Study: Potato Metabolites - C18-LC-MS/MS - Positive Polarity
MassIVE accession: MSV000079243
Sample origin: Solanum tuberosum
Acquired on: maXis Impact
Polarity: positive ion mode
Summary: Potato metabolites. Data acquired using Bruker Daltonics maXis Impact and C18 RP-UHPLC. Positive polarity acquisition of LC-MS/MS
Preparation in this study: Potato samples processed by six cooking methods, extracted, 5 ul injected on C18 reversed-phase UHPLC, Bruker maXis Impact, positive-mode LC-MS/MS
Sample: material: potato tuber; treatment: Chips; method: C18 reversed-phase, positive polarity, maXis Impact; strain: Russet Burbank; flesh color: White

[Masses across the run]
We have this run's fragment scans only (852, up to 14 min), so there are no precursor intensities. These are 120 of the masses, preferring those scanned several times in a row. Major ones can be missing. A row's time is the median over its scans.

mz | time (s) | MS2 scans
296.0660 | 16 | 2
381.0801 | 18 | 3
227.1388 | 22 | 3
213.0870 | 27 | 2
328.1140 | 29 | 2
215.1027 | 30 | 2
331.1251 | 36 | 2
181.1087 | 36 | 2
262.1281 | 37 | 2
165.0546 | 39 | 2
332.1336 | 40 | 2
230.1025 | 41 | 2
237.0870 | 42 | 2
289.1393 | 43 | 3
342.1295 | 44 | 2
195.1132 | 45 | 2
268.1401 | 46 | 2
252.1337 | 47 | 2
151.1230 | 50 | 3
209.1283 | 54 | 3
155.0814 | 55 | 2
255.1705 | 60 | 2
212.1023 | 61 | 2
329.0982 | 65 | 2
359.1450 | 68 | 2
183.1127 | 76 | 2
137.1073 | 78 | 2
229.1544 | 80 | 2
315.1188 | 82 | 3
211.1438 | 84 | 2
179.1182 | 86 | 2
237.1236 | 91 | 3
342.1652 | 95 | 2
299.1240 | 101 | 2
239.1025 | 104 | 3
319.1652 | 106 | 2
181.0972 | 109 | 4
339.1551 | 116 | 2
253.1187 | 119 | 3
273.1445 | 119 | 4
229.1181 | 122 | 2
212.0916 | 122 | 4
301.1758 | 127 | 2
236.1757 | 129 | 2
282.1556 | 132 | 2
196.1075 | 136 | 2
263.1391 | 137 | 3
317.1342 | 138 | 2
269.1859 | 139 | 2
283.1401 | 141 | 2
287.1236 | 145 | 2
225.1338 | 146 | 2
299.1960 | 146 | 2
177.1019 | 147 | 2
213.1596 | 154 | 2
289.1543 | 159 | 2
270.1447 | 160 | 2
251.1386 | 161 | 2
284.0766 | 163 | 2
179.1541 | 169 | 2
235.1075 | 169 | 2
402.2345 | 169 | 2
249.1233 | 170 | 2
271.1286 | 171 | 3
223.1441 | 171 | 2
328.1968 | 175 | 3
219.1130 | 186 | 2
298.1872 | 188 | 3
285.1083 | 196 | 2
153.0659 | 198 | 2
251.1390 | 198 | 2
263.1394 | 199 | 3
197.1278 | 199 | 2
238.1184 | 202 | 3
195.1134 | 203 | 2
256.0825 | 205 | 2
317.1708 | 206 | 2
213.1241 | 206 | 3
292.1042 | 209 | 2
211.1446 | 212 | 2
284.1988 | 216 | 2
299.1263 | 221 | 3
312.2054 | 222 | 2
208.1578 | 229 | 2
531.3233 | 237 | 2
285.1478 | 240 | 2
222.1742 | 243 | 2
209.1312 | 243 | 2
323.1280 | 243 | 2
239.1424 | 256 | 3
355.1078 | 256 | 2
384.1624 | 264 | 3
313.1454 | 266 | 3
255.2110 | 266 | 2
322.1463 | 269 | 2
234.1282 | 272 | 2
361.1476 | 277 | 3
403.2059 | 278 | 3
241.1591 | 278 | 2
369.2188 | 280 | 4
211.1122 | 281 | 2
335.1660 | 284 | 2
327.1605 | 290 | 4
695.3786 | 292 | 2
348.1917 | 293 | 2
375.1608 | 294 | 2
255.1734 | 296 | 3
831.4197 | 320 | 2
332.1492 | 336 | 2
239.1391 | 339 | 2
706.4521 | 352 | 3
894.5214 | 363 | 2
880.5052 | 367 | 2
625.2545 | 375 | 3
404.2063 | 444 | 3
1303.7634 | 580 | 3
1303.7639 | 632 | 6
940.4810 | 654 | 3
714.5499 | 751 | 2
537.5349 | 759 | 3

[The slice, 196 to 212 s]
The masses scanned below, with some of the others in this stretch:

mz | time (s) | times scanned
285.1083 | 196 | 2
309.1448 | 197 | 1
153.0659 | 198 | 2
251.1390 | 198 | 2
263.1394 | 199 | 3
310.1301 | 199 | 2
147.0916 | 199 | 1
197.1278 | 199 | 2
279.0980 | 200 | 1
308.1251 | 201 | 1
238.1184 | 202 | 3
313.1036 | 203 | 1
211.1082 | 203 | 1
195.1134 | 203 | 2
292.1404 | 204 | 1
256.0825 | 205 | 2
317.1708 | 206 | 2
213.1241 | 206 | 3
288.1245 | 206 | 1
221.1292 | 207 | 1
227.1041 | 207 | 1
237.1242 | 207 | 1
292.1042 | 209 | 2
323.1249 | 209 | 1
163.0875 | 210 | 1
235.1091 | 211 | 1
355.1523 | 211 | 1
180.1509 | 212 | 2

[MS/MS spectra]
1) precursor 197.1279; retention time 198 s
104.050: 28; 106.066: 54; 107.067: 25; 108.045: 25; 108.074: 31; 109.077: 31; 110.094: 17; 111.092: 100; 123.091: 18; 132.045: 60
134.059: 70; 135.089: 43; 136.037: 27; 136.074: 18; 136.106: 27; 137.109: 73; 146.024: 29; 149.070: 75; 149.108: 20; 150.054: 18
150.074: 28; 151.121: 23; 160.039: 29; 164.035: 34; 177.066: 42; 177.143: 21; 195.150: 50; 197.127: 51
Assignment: Best ion formula, uncertain: C10H17N2O2+. Much of the strong signal is not assigned to this ion.

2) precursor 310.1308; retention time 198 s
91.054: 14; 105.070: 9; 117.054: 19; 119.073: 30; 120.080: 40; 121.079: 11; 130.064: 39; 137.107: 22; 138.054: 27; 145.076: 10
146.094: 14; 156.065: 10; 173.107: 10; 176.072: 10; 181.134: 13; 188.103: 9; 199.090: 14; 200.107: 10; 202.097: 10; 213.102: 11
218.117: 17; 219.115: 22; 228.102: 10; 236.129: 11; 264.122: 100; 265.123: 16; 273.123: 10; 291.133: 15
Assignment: Best ion formula, uncertain: C15H20NO6+. A better scan would help confirm this.
Annotated peaks: 91.054 C7H7+ | 105.070 C8H9+ | 117.054 C5H9O3+ loss of C10H11NO3 | 119.073 C8H9N+• | 120.080 C8H10N+ loss of C7H10O6 | 130.064 C9H8N+ loss of C6H12O6 | 138.054 C7H8NO2+ loss of C8H12O4 | 156.065 C7H10NO3+ loss of C8H10O3 | 200.107 C13H14NO+ loss of C2H6O5 | 218.117 C13H16NO2+ loss of C2H4O4 | 228.102 C14H14NO2+ | 236.129 C13H18NO3+ loss of C2H2O3 | 264.122 C14H18NO4+ loss of CH2O2

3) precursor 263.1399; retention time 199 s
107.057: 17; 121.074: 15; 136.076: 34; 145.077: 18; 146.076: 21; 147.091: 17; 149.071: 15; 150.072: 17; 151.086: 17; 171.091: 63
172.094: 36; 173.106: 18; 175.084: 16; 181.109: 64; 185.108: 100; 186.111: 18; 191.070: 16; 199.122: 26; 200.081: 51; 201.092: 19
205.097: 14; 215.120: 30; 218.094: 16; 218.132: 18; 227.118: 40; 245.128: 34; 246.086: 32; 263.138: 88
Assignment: Tentative formulas, best first: C14H19N2O3+, score 0.83. Under C14H19N2O3+: assigned product ions: 245.128 C14H17N2O2+, 227.118 C14H15N2O+, 205.097 C11H13N2O2+, 201.092 C13H13O2+, 199.122 C13H15N2+, 191.070 C11H11O3+, 185.108 C12H13N2+, 173.106 C11H13N2+, 171.091 C11H11N2+, 151.086 C8H11N2O+, 149.071 C8H9N2O+, 145.077 C9H9N2+, 136.076 C8H10NO+. Neutral losses: H2O to 245.128, 2 H2O to 227.118.

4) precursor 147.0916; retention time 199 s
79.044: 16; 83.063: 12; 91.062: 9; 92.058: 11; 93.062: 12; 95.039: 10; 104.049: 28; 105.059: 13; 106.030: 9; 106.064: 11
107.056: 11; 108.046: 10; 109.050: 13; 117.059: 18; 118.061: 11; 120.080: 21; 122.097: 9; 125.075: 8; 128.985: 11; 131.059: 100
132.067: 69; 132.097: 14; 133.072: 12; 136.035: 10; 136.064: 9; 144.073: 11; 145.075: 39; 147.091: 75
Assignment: Tentatively Dimethylbenzimidazole, Cc1cc2nc[nH]c2cc1C (C9H10N2, [M+H]+).
Chance of each structure for C9H10N2 [M+H]+: Dimethylbenzimidazole, Cc1cc2nc[nH]c2cc1C (0.62) | something else (0.38)
Annotated peaks: 104.049 C7H6N+ loss of C2H5N | 106.064 C7H8N+ loss of C2H3N | 120.080 C8H10N+ loss of HCN | 131.059 C8H7N2+ loss of CH4 | 132.067 C8H8N2+•

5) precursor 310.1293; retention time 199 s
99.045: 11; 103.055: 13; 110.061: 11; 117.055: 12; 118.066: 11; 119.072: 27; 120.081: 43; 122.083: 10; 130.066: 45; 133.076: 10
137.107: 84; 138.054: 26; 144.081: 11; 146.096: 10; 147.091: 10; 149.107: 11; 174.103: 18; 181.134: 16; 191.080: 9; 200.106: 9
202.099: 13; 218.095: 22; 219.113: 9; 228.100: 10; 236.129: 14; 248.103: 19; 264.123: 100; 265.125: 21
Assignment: Best ion formula, uncertain: C15H20NO6+.
Annotated peaks: 99.045 C5H7O2+ | 103.055 C8H7+ | 110.061 C6H8NO+ | 117.055 C5H9O3+ loss of C10H11NO3 | 118.066 C8H8N+ loss of C7H12O6 | 119.072 C8H9N+• | 120.081 C8H10N+ loss of C7H10O6 | 130.066 C9H8N+ loss of C6H12O6 | 138.054 C7H8NO2+ loss of C8H12O4 | 144.081 C10H10N+ loss of C5H10O6 | 146.096 C10H12N+ loss of C5H8O6 | 174.103 C12H14O+• | 200.106 C13H14NO+ loss of C2H6O5 | 202.099 C13H14O2+• | 218.095 C13H14O3+• | 228.100 C14H14NO2+ | 236.129 C13H18NO3+ loss of C2H2O3 | 248.103 C14H16O4+• | 264.123 C14H18NO4+ loss of CH2O2

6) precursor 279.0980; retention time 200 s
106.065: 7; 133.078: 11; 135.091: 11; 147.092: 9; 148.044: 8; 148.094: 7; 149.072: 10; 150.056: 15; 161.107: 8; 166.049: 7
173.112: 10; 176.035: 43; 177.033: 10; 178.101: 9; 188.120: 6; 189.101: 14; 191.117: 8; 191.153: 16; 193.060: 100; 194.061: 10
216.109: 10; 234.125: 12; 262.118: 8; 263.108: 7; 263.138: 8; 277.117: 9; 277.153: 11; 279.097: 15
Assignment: Best ion formula, uncertain: C13H15N2O5+.
Annotated peaks: 106.065 C7H8N+ loss of C6H7NO5 | 161.107 C10H13N2+ loss of C3H2O5 | 166.049 C8H8NO3+ loss of C5H7NO2 | 176.035 C9H6NO3+ loss of C4H9NO2 | 189.101 C11H13N2O+ loss of C2H2O4 | 191.117 C11H15N2O+ loss of C2O4 | 193.060 C9H9N2O3+ loss of C4H6O2 | 279.097 C13H15N2O5+ (precursor)

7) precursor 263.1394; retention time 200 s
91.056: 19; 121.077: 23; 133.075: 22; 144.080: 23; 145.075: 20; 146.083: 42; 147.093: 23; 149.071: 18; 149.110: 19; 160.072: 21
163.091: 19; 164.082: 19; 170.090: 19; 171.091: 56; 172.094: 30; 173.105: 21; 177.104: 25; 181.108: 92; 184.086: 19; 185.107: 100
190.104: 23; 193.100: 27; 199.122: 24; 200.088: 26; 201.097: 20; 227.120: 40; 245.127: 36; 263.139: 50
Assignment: Best ion formula, uncertain: C14H19N2O3+.
Annotated peaks: 121.077 C7H9N2+ loss of C7H10O3 | 144.080 C10H10N+ loss of C4H9NO3 | 145.075 C9H9N2+ loss of C5H10O3 | 146.083 C9H10N2+• | 149.071 C8H9N2O+ loss of C6H10O2 | 164.082 C10H12O2+• | 171.091 C11H11N2+ loss of C3H8O3 | 181.108 C10H15NO2+• | 185.107 C12H13N2+ loss of C2H6O3 | 199.122 C13H15N2+ loss of CH2O2 + H2O | 245.127 C14H17N2O2+ loss of H2O | 263.139 C14H19N2O3+ (precursor)

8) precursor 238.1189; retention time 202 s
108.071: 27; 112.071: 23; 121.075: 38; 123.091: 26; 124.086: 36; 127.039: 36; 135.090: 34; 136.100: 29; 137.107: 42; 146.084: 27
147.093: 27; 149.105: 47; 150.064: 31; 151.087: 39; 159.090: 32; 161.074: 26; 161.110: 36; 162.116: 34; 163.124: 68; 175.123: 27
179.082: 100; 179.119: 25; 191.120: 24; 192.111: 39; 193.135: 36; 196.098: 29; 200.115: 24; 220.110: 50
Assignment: Best ion formula, uncertain: C11H16N3O3+. A better scan would help confirm this.
Annotated peaks: 121.075 C7H9N2+ loss of C4H7NO3 | 123.091 C7H11N2+ loss of C4H5NO3 | 124.086 C6H10N3+ loss of C5H6O3 | 127.039 C6H7O3+ loss of C5H9N3 | 136.100 C8H12N2+• | 137.107 C8H13N2+ loss of C3H3NO3 | 146.084 C9H10N2+• | 151.087 C8H11N2O+ loss of C3H5NO2 | 162.116 C10H14N2+• | 163.124 C10H15N2+ loss of CHNO3 | 179.082 C9H11N2O2+ loss of C2H5NO | 179.119 C10H15N2O+ loss of CHNO2 | 196.098 C10H14NO3+ loss of CH2N2

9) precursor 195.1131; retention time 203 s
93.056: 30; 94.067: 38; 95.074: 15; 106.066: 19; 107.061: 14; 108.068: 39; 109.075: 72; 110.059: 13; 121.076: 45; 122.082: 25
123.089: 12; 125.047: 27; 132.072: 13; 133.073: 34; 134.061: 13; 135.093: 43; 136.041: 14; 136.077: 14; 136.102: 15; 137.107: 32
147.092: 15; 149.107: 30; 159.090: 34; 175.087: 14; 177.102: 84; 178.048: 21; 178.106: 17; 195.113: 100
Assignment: Ion C10H15N2O2+, likely [M+H]+ of C10H14N2O2; structure open.

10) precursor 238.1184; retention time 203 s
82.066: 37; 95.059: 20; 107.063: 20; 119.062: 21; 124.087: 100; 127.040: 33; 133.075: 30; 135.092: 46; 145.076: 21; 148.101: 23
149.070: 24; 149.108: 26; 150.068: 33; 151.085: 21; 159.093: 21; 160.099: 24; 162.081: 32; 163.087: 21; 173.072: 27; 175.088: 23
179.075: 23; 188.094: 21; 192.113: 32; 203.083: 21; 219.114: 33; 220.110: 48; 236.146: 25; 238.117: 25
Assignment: Best ion formula, uncertain: C11H16N3O3+.
Annotated peaks: 95.059 C5H7N2+ loss of C6H9NO3 | 124.087 C6H10N3+ loss of C5H6O3 | 127.040 C6H7O3+ loss of C5H9N3 | 133.075 C8H9N2+ loss of C3H7NO3 | 145.076 C9H9N2+ loss of C2H7NO3 | 148.101 C9H12N2+• | 149.070 C8H9N2O+ loss of C3H7NO2 | 149.108 C9H13N2+ loss of C2H3NO3 | 150.068 C9H10O2+• | 160.099 C10H12N2+• | 163.087 C9H11N2O+ loss of C2H5NO2 | 173.072 C10H9N2O+ | 175.088 C10H11N2O+ loss of CH5NO2 | 192.113 C10H14N3O+ loss of CH2O2 | 203.083 C11H11N2O2+ loss of H2O + NH3 | 238.117 C11H16N3O3+ (precursor)

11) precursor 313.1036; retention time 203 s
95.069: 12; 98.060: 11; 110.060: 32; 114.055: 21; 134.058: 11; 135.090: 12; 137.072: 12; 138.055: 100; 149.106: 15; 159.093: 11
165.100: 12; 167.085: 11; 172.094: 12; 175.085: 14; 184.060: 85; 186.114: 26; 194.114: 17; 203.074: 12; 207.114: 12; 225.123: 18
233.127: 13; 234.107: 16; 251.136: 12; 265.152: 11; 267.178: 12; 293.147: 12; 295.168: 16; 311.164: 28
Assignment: Tentative formulas, best first: C13H17N2O7+, score 0.19. Neutral losses: C5H7NO3 to 184.060, C6H8O6 to 137.072. Low-mass fragments fit 114.055 C5H8NO2+.

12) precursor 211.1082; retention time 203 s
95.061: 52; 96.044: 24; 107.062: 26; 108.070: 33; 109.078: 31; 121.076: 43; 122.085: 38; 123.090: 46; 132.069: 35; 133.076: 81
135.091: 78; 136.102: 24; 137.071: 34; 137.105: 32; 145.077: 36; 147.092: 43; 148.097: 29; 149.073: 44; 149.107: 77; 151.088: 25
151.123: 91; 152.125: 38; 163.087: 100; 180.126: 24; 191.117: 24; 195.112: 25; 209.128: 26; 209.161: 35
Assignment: Composition C10H15N2O3+; not identified further.
Annotated peaks: 95.061 C5H7N2+ loss of C5H8O3 | 96.044 C5H6NO+ loss of C5H9NO2 | 121.076 C7H9N2+ loss of C3H6O3 | 122.085 C7H10N2+• | 132.069 C8H8N2+• | 133.076 C8H9N2+ loss of C2H6O3 | 137.071 C7H9N2O+ loss of C3H6O2 | 149.107 C9H13N2+ loss of CH2O3 | 151.088 C8H11N2O+ loss of C2H4O2 | 163.087 C9H11N2O+ loss of CH4O2

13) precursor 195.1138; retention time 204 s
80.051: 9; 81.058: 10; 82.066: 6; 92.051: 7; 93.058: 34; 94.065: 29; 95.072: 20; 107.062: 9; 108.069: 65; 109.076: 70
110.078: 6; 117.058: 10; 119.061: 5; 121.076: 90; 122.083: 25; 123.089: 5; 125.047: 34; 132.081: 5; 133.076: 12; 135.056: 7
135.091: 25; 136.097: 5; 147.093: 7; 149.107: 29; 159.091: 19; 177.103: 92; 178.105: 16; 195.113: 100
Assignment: Ion C10H15N2O2+, likely [M+H]+ of C10H14N2O2; structure open.
Annotated peaks: 82.066 C5H8N+ loss of C5H7NO2 | 93.058 C6H7N+• | 94.065 C6H8N+ loss of C4H7NO2 | 108.069 C6H8N2+• | 109.076 C6H9N2+ loss of C4H6O2 | 117.058 C8H7N+• | 119.061 C7H7N2+ loss of C3H8O2 | 121.076 C7H9N2+ loss of C3H6O2 | 122.083 C7H10N2+• | 125.047 C6H7NO2+• | 132.081 C9H10N+ loss of CH5NO2 | 133.076 C8H9N2+ loss of C2H6O2 | 135.056 C7H7N2O+ loss of C3H8O | 149.107 C9H13N2+ loss of CH2O2 | 159.091 C10H11N2+ loss of 2 H2O | 177.103 C10H13N2O+ loss of H2O | 195.113 C10H15N2O2+ (precursor)

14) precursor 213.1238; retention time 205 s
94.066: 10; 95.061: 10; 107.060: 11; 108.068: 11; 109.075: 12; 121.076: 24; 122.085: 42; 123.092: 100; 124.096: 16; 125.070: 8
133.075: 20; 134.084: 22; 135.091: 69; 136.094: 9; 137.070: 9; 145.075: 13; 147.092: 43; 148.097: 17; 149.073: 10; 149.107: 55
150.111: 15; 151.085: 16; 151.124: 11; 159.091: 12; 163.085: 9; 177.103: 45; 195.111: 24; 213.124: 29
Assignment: Ion C10H17N2O3+, likely [M+H]+ of C10H16N2O3; structure open.
Chance of each structure for C10H16N2O3 [M+H]+: 4-(5,6-dimethylpyrazin-2-yl)butane-1,2,3-triol, Cc1ncc(CC(O)C(O)CO)nc1C (0.13) | Cc1cnc(C)c(CC(O)C(O)CO)n1 (in silico) (0.06) | Cc1cnc(CC(O)C(O)CO)c(C)n1 (in silico) (0.03) | something else (0.78)
Annotated peaks: 94.066 C6H8N+ loss of C4H9NO3 | 95.061 C5H7N2+ loss of C5H10O3 | 107.060 C6H7N2+ loss of C4H10O3 | 108.068 C6H8N2+• | 109.075 C6H9N2+ loss of C4H8O3 | 121.076 C7H9N2+ loss of C3H8O3 | 122.085 C7H10N2+• | 123.092 C7H11N2+ loss of C3H6O3 | 125.070 C6H9N2O+ loss of C4H8O2 | 133.075 C8H9N2+ | 134.084 C8H10N2+• | 137.070 C7H9N2O+ loss of C3H8O2 | 145.075 C9H9N2+ | 149.107 C9H13N2+ loss of CH2O2 + H2O | 151.124 C9H15N2+ loss of CH2O3 | 159.091 C10H11N2+ loss of 3 H2O | 177.103 C10H13N2O+ loss of 2 H2O | 195.111 C10H15N2O2+ loss of H2O | 213.124 C10H17N2O3+ (precursor)

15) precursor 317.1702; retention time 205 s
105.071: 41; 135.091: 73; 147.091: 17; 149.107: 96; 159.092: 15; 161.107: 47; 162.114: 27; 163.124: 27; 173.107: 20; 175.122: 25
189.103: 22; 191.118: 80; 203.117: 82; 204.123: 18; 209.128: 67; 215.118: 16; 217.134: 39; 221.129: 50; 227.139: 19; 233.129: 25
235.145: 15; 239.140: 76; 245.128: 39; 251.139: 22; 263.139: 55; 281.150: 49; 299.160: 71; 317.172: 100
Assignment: Ion C14H25N2O6+, likely [M+H]+ of C14H24N2O6; structure open.
Chance of each structure for C14H24N2O6 [M+H]+: CC(c1cnc(C(C)C(O)C(O)CO)cn1)C(O)C(O)CO (0.15) | something else (0.85)
Annotated peaks: 105.071 C8H9+ | 149.107 C9H13N2+ loss of C5H12O6 | 159.092 C10H11N2+ | 161.107 C10H13N2+ | 162.114 C10H14N2+• | 163.124 C10H15N2+ loss of C4H10O6 | 173.107 C11H13N2+ | 175.122 C11H15N2+ | 189.103 C11H13N2O+ | 191.118 C11H15N2O+ | 203.117 C12H15N2O+ | 204.123 C9H18NO4+ loss of C5H7NO2 | 209.128 C11H17N2O2+ loss of C3H8O4 | 215.118 C13H15N2O+ | 217.134 C13H17N2O+ | 221.129 C12H17N2O2+ | 227.139 C11H19N2O3+ loss of C3H6O3 | 233.129 C13H17N2O2+ | 235.145 C13H19N2O2+ | 239.140 C12H19N2O3+ loss of C2H6O3 | 245.128 C14H17N2O2+ | 251.139 C13H19N2O3+ | 263.139 C14H19N2O3+ loss of 3 H2O | 281.150 C14H21N2O4+ loss of 2 H2O | 299.160 C14H23N2O5+ loss of H2O | 317.172 C14H25N2O6+ (precursor)

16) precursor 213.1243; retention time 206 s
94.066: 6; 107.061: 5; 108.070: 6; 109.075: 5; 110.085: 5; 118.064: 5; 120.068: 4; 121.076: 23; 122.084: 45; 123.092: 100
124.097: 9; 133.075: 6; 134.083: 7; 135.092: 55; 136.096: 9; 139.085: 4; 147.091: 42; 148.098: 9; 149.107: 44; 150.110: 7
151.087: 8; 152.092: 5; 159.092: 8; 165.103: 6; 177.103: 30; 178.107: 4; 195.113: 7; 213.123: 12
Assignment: Ion C10H17N2O3+, likely [M+H]+ of C10H16N2O3; structure open.
Chance of each structure for C10H16N2O3 [M+H]+: 4-(5,6-dimethylpyrazin-2-yl)butane-1,2,3-triol, Cc1ncc(CC(O)C(O)CO)nc1C (0.13) | Cc1cnc(C)c(CC(O)C(O)CO)n1 (in silico) (0.06) | Cc1cnc(CC(O)C(O)CO)c(C)n1 (in silico) (0.03) | something else (0.78)
Annotated peaks: 94.066 C6H8N+ loss of C4H9NO3 | 107.061 C6H7N2+ loss of C4H10O3 | 109.075 C6H9N2+ loss of C4H8O3 | 118.064 C8H8N+ | 121.076 C7H9N2+ loss of C3H8O3 | 122.084 C7H10N2+• | 123.092 C7H11N2+ loss of C3H6O3 | 133.075 C8H9N2+ | 149.107 C9H13N2+ loss of CH2O2 + H2O | 151.087 C8H11N2O+ loss of C2H6O2 | 159.092 C10H11N2+ loss of 3 H2O | 165.103 C9H13N2O+ loss of CH4O2 | 177.103 C10H13N2O+ loss of 2 H2O | 195.113 C10H15N2O2+ loss of H2O | 213.123 C10H17N2O3+ (precursor)

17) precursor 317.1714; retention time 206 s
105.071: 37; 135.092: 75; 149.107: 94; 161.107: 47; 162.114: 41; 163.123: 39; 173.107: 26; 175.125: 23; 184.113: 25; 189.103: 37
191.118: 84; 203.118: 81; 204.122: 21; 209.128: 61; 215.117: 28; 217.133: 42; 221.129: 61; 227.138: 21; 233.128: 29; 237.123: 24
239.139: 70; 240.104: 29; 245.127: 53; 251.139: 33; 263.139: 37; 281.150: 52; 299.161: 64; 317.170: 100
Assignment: Ion C14H25N2O6+, likely [M+H]+ of C14H24N2O6; structure open.
Chance of each structure for C14H24N2O6 [M+H]+: CC(c1cnc(C(C)C(O)C(O)CO)cn1)C(O)C(O)CO (0.15) | something else (0.85)
Annotated peaks: 105.071 C8H9+ | 149.107 C9H13N2+ loss of C5H12O6 | 161.107 C10H13N2+ | 162.114 C10H14N2+• | 163.123 C10H15N2+ loss of C4H10O6 | 173.107 C11H13N2+ | 184.113 C13H14N+ | 189.103 C11H13N2O+ | 191.118 C11H15N2O+ | 203.118 C12H15N2O+ | 209.128 C11H17N2O2+ loss of C3H8O4 | 215.117 C13H15N2O+ | 217.133 C13H17N2O+ | 221.129 C12H17N2O2+ | 227.138 C11H19N2O3+ loss of C3H6O3 | 233.128 C13H17N2O2+ | 237.123 C12H17N2O3+ | 239.139 C12H19N2O3+ loss of C2H6O3 | 245.127 C14H17N2O2+ | 251.139 C13H19N2O3+ | 263.139 C14H19N2O3+ loss of 3 H2O | 281.150 C14H21N2O4+ loss of 2 H2O | 299.161 C14H23N2O5+ loss of H2O | 317.170 C14H25N2O6+ (precursor)

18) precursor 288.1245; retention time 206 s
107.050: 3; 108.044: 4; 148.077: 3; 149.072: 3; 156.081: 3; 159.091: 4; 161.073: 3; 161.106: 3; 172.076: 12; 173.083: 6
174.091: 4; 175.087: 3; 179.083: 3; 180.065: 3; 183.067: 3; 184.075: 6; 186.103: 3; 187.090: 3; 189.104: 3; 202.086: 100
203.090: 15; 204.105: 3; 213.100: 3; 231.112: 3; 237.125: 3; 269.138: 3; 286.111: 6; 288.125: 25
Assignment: Best ion formula, uncertain: C16H18NO4+. A better scan would help confirm this.
Annotated peaks: 172.076 C11H10NO+ loss of C5H8O3 | 174.091 C11H12NO+ loss of C5H6O3 | 202.086 C12H12NO2+ loss of C4H6O2 | 288.125 C16H18NO4+ (precursor)

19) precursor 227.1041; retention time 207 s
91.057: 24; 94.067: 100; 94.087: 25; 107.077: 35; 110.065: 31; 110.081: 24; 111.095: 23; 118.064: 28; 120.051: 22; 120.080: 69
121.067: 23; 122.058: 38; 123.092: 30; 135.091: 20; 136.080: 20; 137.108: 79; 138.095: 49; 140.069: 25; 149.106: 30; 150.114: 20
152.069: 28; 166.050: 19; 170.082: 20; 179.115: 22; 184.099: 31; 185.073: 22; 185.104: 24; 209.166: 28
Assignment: Neutral losses: HNCO to 184.099. Low-mass fragments fit 137.108 C8H13N2+, 123.092 C7H11N2+.

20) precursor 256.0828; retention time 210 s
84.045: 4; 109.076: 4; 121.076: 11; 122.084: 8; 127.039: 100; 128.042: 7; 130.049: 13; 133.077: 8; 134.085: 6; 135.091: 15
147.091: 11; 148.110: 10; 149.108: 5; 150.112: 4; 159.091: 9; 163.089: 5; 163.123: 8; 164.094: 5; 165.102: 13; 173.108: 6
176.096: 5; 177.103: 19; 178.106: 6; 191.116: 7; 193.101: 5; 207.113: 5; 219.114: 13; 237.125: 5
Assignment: Neutral losses: C5H7NO3 to 127.039. Low-mass fragments fit 130.049 C5H8NO3+.

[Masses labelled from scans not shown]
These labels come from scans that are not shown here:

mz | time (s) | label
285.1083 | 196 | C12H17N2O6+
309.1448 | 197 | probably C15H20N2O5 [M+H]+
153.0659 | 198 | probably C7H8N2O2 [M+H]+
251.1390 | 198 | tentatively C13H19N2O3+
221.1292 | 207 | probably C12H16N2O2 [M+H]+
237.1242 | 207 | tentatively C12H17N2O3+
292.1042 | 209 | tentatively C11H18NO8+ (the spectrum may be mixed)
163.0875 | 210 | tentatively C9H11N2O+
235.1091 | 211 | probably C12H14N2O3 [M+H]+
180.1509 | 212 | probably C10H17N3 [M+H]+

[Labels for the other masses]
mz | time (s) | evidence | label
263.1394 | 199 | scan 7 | tentatively C14H19N2O3+
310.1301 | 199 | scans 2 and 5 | tentatively C15H20NO6+
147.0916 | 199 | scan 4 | tentatively Dimethylbenzimidazole, C9H10N2 [M+H]+
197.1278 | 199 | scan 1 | tentatively C10H17N2O2+ (the spectrum may be mixed)
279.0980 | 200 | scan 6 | tentatively C13H15N2O5+
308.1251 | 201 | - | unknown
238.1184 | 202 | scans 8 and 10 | tentatively C11H16N3O3+
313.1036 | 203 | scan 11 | unknown
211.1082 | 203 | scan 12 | C10H15N2O3+
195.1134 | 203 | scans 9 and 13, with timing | probably [M+H-H2O]+ of the molecule that gives 213.1241 (C10H16N2O3)
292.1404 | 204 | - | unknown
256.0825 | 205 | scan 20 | unknown
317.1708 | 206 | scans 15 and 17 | probably C14H24N2O6 [M+H]+
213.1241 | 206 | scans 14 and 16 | probably C10H16N2O3 [M+H]+
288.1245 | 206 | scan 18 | tentatively C16H18NO4+
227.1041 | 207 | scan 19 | unknown
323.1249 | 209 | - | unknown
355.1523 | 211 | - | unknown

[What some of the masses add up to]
- At 206 s, 2 masses probably come from one molecule, C10H16N2O3: 213.1241 [M+H]+ and 195.1134 [M+H-H2O]+.